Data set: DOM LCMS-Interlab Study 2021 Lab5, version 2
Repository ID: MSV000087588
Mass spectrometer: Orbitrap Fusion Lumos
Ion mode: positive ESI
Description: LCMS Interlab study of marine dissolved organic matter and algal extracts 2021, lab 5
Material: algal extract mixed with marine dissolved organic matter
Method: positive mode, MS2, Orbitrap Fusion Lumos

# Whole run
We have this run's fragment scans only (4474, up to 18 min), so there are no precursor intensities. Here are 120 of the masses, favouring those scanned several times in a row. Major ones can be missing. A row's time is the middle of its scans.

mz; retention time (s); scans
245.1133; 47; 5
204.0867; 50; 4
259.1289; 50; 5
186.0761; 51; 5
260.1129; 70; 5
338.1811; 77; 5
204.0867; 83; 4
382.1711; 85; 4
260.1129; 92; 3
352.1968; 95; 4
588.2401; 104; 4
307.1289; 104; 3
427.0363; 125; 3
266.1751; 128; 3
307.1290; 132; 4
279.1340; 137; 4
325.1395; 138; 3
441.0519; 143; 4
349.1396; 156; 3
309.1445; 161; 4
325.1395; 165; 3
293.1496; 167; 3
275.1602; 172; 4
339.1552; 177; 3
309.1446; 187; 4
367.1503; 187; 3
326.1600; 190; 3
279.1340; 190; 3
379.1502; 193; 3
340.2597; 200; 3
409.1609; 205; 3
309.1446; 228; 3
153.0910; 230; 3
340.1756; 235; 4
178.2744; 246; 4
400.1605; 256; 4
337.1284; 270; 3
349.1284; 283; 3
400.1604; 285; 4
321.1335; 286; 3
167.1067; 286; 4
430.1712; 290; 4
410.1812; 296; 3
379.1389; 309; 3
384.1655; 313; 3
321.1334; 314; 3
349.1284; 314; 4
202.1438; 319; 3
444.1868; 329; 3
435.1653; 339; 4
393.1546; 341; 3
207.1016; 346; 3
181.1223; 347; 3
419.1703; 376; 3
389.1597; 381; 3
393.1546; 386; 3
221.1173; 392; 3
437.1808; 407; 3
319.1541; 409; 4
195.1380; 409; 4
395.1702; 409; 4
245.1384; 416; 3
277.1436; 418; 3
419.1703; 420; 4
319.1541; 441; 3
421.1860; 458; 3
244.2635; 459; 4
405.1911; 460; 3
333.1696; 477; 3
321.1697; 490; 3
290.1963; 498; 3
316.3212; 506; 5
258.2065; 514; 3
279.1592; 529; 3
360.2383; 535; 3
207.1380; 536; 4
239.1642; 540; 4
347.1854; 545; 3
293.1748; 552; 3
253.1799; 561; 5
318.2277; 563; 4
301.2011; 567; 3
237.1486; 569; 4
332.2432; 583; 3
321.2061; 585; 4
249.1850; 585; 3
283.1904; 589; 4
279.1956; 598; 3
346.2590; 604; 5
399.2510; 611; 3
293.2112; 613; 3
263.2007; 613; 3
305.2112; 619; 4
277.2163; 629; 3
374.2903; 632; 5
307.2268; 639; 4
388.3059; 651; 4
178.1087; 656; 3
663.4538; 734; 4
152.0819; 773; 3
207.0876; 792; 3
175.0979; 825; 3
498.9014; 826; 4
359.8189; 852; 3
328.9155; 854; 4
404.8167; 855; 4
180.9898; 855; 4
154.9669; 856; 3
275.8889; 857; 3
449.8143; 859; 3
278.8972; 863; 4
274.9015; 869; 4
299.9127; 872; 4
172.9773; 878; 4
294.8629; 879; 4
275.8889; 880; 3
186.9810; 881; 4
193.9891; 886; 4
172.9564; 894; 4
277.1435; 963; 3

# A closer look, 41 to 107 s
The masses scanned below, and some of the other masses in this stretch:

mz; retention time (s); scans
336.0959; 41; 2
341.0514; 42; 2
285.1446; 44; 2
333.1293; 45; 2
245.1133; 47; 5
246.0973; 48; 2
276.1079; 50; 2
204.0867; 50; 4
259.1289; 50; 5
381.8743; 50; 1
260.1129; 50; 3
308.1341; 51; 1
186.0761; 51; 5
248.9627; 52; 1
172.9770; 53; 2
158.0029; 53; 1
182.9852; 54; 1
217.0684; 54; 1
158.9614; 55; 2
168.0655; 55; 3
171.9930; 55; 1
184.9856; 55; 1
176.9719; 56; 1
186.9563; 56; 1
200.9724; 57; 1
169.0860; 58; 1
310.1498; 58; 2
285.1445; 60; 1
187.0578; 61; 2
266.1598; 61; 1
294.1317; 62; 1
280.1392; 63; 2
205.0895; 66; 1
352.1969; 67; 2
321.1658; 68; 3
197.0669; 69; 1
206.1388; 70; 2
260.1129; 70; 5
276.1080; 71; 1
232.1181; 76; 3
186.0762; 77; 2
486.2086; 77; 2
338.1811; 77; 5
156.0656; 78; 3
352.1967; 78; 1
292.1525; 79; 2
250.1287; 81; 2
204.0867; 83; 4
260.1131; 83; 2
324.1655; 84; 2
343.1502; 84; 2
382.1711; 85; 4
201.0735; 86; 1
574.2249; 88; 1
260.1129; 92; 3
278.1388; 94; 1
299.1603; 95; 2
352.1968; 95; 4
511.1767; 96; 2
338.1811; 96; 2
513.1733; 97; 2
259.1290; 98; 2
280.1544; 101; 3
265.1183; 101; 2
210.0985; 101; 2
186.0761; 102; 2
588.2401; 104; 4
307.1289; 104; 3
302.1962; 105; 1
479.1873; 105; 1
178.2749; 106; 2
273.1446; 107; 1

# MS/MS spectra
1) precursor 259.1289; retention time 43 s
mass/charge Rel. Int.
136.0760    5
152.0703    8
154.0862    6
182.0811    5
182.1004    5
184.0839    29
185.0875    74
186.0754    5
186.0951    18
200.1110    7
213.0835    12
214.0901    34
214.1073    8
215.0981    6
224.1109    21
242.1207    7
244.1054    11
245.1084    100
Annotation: Ion formula C11H19N2O5+; adduct and structure open. A better scan would help confirm this. Some main peaks are unassigned, so the spectrum may be mixed.

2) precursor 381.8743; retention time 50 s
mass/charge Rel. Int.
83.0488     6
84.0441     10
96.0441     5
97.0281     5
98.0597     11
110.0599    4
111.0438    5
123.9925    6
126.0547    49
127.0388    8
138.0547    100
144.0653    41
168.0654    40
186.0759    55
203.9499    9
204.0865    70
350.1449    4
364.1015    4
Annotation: Low-mass fragments fit 168.0654 C8H10NO3+, 144.0653 C6H10NO3+, 138.0547 C7H8NO2+, 127.0388 C6H7O3+, 126.0547 C6H8NO2+, 98.0597 C5H8NO+, 84.0441 C4H6NO+, 83.0488 C5H7O+.

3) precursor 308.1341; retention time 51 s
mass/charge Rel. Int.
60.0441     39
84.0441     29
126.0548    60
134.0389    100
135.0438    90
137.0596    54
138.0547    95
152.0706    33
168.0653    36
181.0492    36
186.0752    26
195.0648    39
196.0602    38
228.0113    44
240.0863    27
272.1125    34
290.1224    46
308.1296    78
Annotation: C12H22NO8+; most likely C12H21NO8 as [M+H]+. No structure assigned. Estimated probability 0.92. Class: Organooxygen compounds.
Peak formulas, by exact mass:
- 290.1224 = C12H20NO7+ (H2O lost)
- 272.1125 = C12H18NO6+ (2 H2O lost)
- 240.0863 = C11H14NO5+
- 196.0602 = C9H10NO4+
- 195.0648 = C10H11O4+
- 186.0752 = C8H12NO4+ (C4H10O4 lost)
- 181.0492 = C9H9O4+
- 168.0653 = C8H10NO3+
- 152.0706 = C8H10NO2+
- 138.0547 = C7H8NO2+
- 137.0596 = C8H9O2+
- 135.0438 = C8H7O2+
- 126.0548 = C6H8NO2+ (C6H14O6 lost)
- 84.0441 = C4H6NO+
- 60.0441 = C2H6NO+

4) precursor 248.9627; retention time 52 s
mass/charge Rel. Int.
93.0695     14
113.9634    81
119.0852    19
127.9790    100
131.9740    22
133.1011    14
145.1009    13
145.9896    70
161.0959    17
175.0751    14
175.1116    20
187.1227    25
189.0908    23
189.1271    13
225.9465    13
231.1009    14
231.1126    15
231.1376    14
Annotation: Not annotated.

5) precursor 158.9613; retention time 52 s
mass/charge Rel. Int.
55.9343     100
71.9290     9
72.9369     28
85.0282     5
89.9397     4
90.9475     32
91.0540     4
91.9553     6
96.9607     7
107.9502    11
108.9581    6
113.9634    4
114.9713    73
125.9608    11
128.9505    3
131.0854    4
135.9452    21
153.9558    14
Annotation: Likely salt cluster ion. Estimated probability 0.80.

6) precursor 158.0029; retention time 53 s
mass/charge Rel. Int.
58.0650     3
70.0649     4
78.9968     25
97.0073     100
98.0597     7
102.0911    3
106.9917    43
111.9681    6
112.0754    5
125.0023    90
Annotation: Not annotated.

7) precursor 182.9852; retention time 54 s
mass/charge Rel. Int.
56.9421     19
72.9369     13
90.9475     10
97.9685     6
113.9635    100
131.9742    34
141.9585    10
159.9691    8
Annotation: Likely inorganic or metal-containing ion. Estimated probability 0.80.

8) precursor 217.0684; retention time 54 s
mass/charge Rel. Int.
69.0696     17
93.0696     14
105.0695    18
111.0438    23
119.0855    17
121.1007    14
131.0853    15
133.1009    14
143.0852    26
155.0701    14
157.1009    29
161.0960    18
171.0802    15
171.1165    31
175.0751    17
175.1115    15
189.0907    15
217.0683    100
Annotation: Best ion formula, uncertain: C7H14NaO6+. A better scan would help confirm this.

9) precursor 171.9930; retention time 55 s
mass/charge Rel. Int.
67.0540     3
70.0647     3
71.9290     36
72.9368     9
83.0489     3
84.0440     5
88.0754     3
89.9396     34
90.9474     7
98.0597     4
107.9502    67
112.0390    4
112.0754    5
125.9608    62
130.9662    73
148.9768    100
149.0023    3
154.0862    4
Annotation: Likely inorganic or metal-containing ion. Estimated probability 0.80.

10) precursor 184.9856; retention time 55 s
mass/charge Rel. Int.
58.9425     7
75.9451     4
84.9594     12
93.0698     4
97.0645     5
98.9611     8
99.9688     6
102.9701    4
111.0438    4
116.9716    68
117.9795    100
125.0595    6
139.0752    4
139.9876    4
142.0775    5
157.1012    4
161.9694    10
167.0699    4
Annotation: Likely inorganic or metal-containing ion. Estimated probability 0.80.

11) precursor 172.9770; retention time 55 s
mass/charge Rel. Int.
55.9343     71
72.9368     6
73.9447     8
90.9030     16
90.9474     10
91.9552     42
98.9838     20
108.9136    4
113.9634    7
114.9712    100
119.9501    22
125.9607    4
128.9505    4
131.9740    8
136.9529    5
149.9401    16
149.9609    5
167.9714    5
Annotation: Likely inorganic or metal-containing ion. Estimated probability 0.80.

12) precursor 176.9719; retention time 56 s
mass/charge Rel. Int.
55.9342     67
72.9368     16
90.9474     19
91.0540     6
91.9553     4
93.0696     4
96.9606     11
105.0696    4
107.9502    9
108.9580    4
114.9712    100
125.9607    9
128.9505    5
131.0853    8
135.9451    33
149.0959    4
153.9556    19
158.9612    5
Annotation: Likely inorganic or metal-containing ion. Estimated probability 0.80.

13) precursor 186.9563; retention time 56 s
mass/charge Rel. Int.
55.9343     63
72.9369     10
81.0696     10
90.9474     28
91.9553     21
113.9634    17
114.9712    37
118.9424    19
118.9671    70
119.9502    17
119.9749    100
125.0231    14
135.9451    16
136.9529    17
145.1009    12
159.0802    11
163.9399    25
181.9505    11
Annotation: Likely inorganic or metal-containing ion. Estimated probability 0.80.

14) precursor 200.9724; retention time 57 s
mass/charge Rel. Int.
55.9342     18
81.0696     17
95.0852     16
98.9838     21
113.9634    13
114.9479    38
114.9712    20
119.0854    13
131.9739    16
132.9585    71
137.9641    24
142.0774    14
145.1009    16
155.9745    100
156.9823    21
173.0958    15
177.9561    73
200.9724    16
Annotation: Likely inorganic or metal-containing ion. Estimated probability 0.80.

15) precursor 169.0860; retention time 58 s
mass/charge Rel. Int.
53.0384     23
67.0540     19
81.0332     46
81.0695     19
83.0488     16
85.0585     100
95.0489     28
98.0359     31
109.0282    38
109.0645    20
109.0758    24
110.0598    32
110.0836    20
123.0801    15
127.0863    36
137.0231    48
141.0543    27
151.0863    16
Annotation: C9H13O3+; most likely C9H12O3 as [M+H]+. No structure assigned. Estimated probability 0.78.
Peak formulas, by exact mass:
- 141.0543 = C7H9O3+ (C2H4 lost)
- 123.0801 = C8H11O+ (CH2O2 lost)
- 109.0645 = C7H9O+ (C2H4O2 lost)
- 109.0282 = C6H5O2+ (C3H8O lost)
- 95.0489 = C6H7O+ (C3H6O2 lost)
- 83.0488 = C5H7O+ (C4H6O2 lost)
- 81.0695 = C6H9+ (C3H4O3 lost)
- 81.0332 = C5H5O+ (C4H8O2 lost)
- 67.0540 = C5H7+ (C4H6O3 lost)
- 53.0384 = C4H5+ (C5H8O3 lost)

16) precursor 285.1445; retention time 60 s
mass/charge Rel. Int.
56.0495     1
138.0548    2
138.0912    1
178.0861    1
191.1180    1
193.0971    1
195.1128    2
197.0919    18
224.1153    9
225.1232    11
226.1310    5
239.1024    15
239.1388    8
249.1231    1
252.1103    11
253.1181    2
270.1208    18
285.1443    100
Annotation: [M+H]+ of C13H20N2O5, probably Palythene, CC=CNC1=C(OC)C(=NCC(=O)O)CC(O)(CO)C1. Estimated probability 0.76.
Possible structures for C13H20N2O5 [M+H]+ (probability):
- Palythene, CC=CNC1=C(OC)C(=NCC(=O)O)CC(O)(CO)C1 (0.76)
- none of these (0.24)
Peak formulas, by exact mass:
- 285.1443 = C13H21N2O5+ (precursor)
- 270.1208 = C12H18N2O5+•
- 253.1181 = C12H17N2O4+ (CH4O lost)
- 252.1103 = C12H16N2O4+•
- 249.1231 = C13H17N2O3+ (2 H2O lost)
- 239.1388 = C12H19N2O3+ (CH2O2 lost)
- 239.1024 = C11H15N2O4+ (C2H6O lost)
- 226.1310 = C11H18N2O3+•
- 225.1232 = C11H17N2O3+ from *N=C1CC(O)(CO)CC(NC=CC)=C1OC
- 224.1153 = C11H16N2O3+•
- 197.0919 = C9H13N2O3+ (C4H8O2 lost)
- 195.1128 = C10H15N2O2+ (C3H6O3 lost)
- 193.0971 = C10H13N2O2+ (C3H8O3 lost)
- 191.1180 = C11H15N2O+ (C2H6O4 lost)
- 178.0861 = C10H12NO2+ (C3H9NO3 lost)
- 138.0912 = C8H12NO+ (C5H9NO4 lost)
- 138.0548 = C7H8NO2+ (C6H13NO3 lost)
- 56.0495 = C3H6N+

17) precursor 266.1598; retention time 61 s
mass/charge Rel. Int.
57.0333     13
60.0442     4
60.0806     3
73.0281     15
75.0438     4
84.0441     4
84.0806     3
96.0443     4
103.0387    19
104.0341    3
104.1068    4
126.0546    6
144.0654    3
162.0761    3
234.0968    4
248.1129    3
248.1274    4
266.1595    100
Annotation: Best ion formula, uncertain: C11H24NO6+. Estimated probability 0.80.
Possible structures for C11H24NO6 [M]+ (probability):
- C[N+](C)(C)CCOC1OC(CO)C(O)C(O)C1O (0.27)
- C[N+](C)(C)CCOCC1OC(O)C(O)C(O)C1O (0.04)
- none of these (0.69)
Peak formulas, by exact mass:
- 266.1595 = C11H24NO6+ (precursor)
- 162.0761 = C6H12NO4+ (C5H12O2 lost)
- 144.0654 = C6H10NO3+
- 126.0546 = C6H8NO2+
- 104.1068 = C5H14NO+ (C6H10O5 lost)
- 104.0341 = C3H6NO3+ (C8H18O3 lost)
- 103.0387 = C4H7O3+ (C7H17NO3 lost)
- 96.0443 = C5H6NO+
- 84.0806 = C5H10N+ (C6H14O6 lost)
- 84.0441 = C4H6NO+
- 75.0438 = C3H7O2+ (C8H17NO4 lost)
- 73.0281 = C3H5O2+ (C8H19NO4 lost)
- 60.0806 = C3H10N+
- 60.0442 = C2H6NO+
- 57.0333 = C3H5O+

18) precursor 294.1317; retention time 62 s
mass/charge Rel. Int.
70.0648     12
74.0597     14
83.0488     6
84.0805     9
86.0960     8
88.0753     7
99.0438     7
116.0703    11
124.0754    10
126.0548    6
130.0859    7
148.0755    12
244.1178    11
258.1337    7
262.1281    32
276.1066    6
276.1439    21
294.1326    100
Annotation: Low-mass fragments fit 130.0859 C6H12NO2+, 126.0548 C6H8NO2+, 124.0754 C7H10NO+, 116.0703 C5H10NO2+, 99.0438 C5H7O2+, 88.0753 C4H10NO+, 86.0960 C5H12N+, 84.0805 C5H10N+, 83.0488 C5H7O+, 74.0597 C3H8NO+, 70.0648 C4H8N+. Possible markers: 86.0960 (leucine or isoleucine immonium), 84.0805 (lysine or pipecolate immonium), 70.0648 (proline immonium).

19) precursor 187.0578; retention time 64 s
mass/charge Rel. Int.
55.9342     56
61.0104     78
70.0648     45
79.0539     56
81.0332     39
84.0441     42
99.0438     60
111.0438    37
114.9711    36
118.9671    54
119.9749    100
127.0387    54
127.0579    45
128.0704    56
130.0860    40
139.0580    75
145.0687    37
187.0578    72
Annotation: Low-mass fragments fit 84.0441 C4H6NO+. Possible markers: 84.0441 (glutamate or glutamine fragment).

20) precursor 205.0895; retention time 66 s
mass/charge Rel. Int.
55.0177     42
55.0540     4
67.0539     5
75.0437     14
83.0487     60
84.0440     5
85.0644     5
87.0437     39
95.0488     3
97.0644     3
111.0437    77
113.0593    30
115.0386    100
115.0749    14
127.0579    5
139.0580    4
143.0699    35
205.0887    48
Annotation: Best ion formula, uncertain: C9H17O3S+. Estimated probability 0.60.
Possible structures for C9H17O3S [M]+ (probability):
- COC(=O)CCC(=O)CC[S+](C)C (in silico) (0.14)
- none of these (0.86)
Peak formulas, by exact mass:
- 205.0887 = C9H17O3S+ (precursor)
- 143.0699 = C7H11O3+ (C2H6S lost)
- 139.0580 = C8H11S+
- 127.0579 = C7H11S+ (C2H6O3 lost)
- 115.0749 = C6H11O2+ (C3H6OS lost)
- 115.0386 = C5H7O3+ (C4H10S lost)
- 113.0593 = C6H9O2+ (C3H8OS lost)
- 111.0437 = C6H7O2+
- 87.0437 = C4H7O2+ (C5H10OS lost)
- 85.0644 = C5H9O+ (C4H8O2S lost)
- 83.0487 = C5H7O+ (C4H10O2S lost)
- 75.0437 = C3H7O2+ (C6H10OS lost)
- 67.0539 = C5H7+ (C4H10O3S lost)
- 55.0540 = C4H7+ (C5H10O3S lost)
- 55.0177 = C3H3O+ (C6H14O2S lost)

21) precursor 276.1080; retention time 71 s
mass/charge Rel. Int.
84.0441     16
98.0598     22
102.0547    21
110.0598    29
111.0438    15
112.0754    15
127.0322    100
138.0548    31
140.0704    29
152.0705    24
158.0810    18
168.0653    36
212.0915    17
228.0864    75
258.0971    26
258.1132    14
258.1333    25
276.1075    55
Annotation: Ion formula C11H18NO7+; adduct and structure open. Estimated probability 1.00.
Peak formulas, by exact mass:
- 276.1075 = C11H18NO7+ (precursor)
- 258.0971 = C11H16NO6+ (H2O lost)
- 228.0864 = C10H14NO5+ (CH4O2 lost)
- 212.0915 = C10H14NO4+ (CH2O2 + H2O lost)
- 168.0653 = C8H10NO3+ (C3H8O4 lost)
- 158.0810 = C7H12NO3+ (C4H6O4 lost)
- 152.0705 = C8H10NO2+ (C3H8O5 lost)
- 140.0704 = C7H10NO2+ (C4H8O5 lost)
- 138.0548 = C7H8NO2+ (C4H10O5 lost)
- 112.0754 = C6H10NO+ (C5H8O6 lost)
- 111.0438 = C6H7O2+ (C5H11NO5 lost)
- 110.0598 = C6H8NO+ (C5H10O6 lost)
- 102.0547 = C4H8NO2+ (C7H10O5 lost)
- 98.0598 = C5H8NO+ (C6H10O6 lost)
- 84.0441 = C4H6NO+ (C7H12O6 lost)

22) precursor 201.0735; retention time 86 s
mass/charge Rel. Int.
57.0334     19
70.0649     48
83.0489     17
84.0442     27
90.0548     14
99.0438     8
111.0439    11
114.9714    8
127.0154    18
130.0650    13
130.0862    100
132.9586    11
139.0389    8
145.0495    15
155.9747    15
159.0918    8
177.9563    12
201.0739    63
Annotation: Low-mass fragments fit 145.0495 C6H9O4+, 90.0548 C3H8NO2+, 84.0442 C4H6NO+, 70.0649 C4H8N+, 57.0334 C3H5O+. Possible markers: 84.0442 (glutamate or glutamine fragment), 70.0649 (proline immonium).

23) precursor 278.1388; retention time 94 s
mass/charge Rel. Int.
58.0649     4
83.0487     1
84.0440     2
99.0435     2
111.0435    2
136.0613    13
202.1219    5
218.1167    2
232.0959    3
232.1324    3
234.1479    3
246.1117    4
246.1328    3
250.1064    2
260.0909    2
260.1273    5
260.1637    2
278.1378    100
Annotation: Ion formula C15H20NO4+; adduct and structure open. Estimated probability 0.99.
Peak formulas, by exact mass:
- 278.1378 = C15H20NO4+ (precursor)
- 260.1273 = C15H18NO3+ (H2O lost)
- 250.1064 = C13H16NO4+ (C2H4 lost)
- 246.1117 = C14H16NO3+ (CH4O lost)
- 234.1479 = C14H20NO2+ (CO2 lost)
- 232.1324 = C14H18NO2+ (CH2O2 lost)
- 232.0959 = C13H14NO3+ (C2H6O lost)
- 218.1167 = C13H16NO2+ (C2H4O2 lost)
- 202.1219 = C13H16NO+ (C2H4O3 lost)
- 111.0435 = C6H7O2+ (C9H13NO2 lost)
- 99.0435 = C5H7O2+ (C10H13NO2 lost)
- 84.0440 = C4H6NO+ (C11H14O3 lost)
- 83.0487 = C5H7O+ (C10H13NO3 lost)
- 58.0649 = C3H8N+

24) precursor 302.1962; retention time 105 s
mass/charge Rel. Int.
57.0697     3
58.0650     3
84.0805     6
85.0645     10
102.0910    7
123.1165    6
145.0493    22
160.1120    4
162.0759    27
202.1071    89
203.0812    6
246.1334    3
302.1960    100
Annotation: [M+H]+ of C15H27NO5, probably CC1(C)CC(O)CC(C)(C)N1CCOC(=O)CCC(=O)O. Estimated probability 0.72.
Possible structures for C15H27NO5 [M+H]+ (probability):
- CC1(C)CC(O)CC(C)(C)N1CCOC(=O)CCC(=O)O (0.72)
- none of these (0.28)
Peak formulas, by exact mass:
- 302.1960 = C15H28NO5+ (precursor)
- 202.1071 = C9H16NO4+ (C6H12O lost)
- 162.0759 = C6H12NO4+ (C9H16O lost)
- 160.1120 = C11H14N+
- 145.0493 = C6H9O4+ from *CCOC(=O)CCC(=O)O
- 123.1165 = C9H15+ (C6H13NO5 lost)
- 102.0910 = C5H12NO+
- 85.0645 = C5H9O+
- 84.0805 = C5H10N+ tetrahydropyridinium (piperidine type)

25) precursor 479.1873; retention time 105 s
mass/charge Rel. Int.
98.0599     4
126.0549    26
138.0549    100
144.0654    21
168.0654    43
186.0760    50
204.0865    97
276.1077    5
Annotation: [M+H-H2O]+ of C19H32N2O13; probably (NAG)(NAM)-None, CC(=O)NC1C(OC2C(CO)OC(O)C(NC(C)=O)C2OC(C)C(=O)O)OC(CO)C(O)C1O or a near isomer. Estimated probability 0.82. Class: Organooxygen compounds.
Possible structures (probability):
- (NAG)(NAM)-None, CC(=O)NC1C(OC2C(CO)OC(O)C(NC(C)=O)C2OC(C)C(=O)O)OC(CO)C(O)C1O as [M+H-H2O]+ (0.48)
- (NAG)(anNAM)-None, CC(=O)NC1C(OC2C3COC(O3)C(NC(C)=O)C2OC(C)C(=O)O)OC(CO)C(O)C1O as [M+H]+ (0.07)
- beta-MurNAc-(1->4)-GlcpNAc, CC(=O)NC1C(O)OC(CO)C(OC2OC(CO)C(O)C(OC(C)C(=O)O)C2NC(C)=O)C1O as [M+H-H2O]+ (0.07)
- CC(=O)NC1C(OC(=O)C(C)OC2C(O)C(CO)OC(O)C2NC(C)=O)OC(CO)C(O)C1O as [M+H-H2O]+ (0.03)
- none of these (0.35)
Peak formulas, by exact mass:
- 276.1077 = C11H18NO7+
- 204.0865 = C8H14NO5+
- 186.0760 = C8H12NO4+
- 168.0654 = C8H10NO3+
- 144.0654 = C6H10NO3+
- 138.0549 = C7H8NO2+
- 126.0549 = C6H8NO2+

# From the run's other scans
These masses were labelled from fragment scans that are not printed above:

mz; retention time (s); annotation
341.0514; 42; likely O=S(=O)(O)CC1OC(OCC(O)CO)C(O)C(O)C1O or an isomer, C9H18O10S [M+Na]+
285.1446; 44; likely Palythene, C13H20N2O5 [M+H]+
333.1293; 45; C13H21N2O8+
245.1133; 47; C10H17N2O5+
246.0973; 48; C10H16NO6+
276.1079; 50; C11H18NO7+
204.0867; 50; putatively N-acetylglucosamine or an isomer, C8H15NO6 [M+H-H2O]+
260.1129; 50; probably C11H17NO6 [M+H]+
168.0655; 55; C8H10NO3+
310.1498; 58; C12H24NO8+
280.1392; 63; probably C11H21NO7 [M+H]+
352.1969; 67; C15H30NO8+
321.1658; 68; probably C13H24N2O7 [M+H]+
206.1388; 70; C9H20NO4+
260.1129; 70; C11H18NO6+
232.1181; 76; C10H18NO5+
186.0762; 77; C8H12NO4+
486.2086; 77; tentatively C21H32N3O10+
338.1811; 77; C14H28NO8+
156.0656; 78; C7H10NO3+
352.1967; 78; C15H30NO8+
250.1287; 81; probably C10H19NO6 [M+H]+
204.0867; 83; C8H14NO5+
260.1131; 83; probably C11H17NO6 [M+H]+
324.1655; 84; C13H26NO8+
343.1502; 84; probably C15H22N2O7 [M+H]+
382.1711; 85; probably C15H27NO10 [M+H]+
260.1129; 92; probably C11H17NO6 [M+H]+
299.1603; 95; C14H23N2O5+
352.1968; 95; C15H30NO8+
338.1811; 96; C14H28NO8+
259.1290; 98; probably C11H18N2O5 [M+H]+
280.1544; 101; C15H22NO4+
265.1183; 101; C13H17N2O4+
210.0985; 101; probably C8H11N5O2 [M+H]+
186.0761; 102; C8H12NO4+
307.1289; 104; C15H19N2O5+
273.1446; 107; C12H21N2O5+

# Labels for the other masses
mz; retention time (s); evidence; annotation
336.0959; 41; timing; probably [M+NH4]+ of the molecule that gives 341.0514 (likely O=S(=O)(O)CC1OC(OCC(O)CO)C(O)C(O)C1O or an isomer)
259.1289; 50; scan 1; probably C11H19N2O5+ (the spectrum may be mixed)
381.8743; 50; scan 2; no label
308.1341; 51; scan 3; probably C12H21NO8 [M+H]+
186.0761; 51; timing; probably [M+H-2H2O]+ of the molecule that gives 204.0867 (putatively N-acetylglucosamine or an isomer)
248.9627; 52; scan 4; no label
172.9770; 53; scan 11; probably an inorganic or metal-containing ion
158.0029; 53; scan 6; no label
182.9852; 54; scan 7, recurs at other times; probably an inorganic or metal-containing ion (perhaps background, or a peak's tail)
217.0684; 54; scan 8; tentatively C7H14NaO6+
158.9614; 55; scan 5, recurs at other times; probably a salt cluster ion (perhaps background, or a peak's tail)
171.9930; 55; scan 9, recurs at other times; probably an inorganic or metal-containing ion (perhaps background, or a peak's tail)
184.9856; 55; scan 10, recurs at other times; probably an inorganic or metal-containing ion (perhaps background, or a peak's tail)
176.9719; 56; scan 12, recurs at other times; probably an inorganic or metal-containing ion (perhaps background, or a peak's tail)
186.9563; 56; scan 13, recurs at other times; probably an inorganic or metal-containing ion (perhaps background, or a peak's tail)
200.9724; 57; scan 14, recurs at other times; probably an inorganic or metal-containing ion (perhaps background, or a peak's tail)
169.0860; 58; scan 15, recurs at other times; probably C9H12O3 [M+H]+ (perhaps background, or a peak's tail)
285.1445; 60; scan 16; likely Palythene, C13H20N2O5 [M+H]+
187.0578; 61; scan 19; no label
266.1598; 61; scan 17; tentatively C11H24NO6+
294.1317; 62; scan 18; no label
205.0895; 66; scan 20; tentatively C9H17O3S+
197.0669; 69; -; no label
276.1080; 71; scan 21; C11H18NO7+
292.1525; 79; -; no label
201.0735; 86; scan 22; no label
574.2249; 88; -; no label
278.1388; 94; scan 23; C15H20NO4+
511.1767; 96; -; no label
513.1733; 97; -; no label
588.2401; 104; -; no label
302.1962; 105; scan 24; likely CC1(C)CC(O)CC(C)(C)N1CCOC(=O)CCC(=O)O, C15H27NO5 [M+H]+, usually a lab contaminant
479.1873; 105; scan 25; likely (NAG)(NAM)-None or an isomer, C19H32N2O13 [M+H-H2O]+
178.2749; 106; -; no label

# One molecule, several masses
- At 42 s, 2 masses probably come from one molecule, likely O=S(=O)(O)CC1OC(OCC(O)CO)C(O)C(O)C1O or an isomer (C9H18O10S): 341.0514 [M+Na]+ and 336.0959 [M+NH4]+.
- At 50 s, 2 masses probably come from one molecule, putatively N-acetylglucosamine or an isomer (C8H15NO6): 204.0867 [M+H-H2O]+ and 186.0761 [M+H-2H2O]+.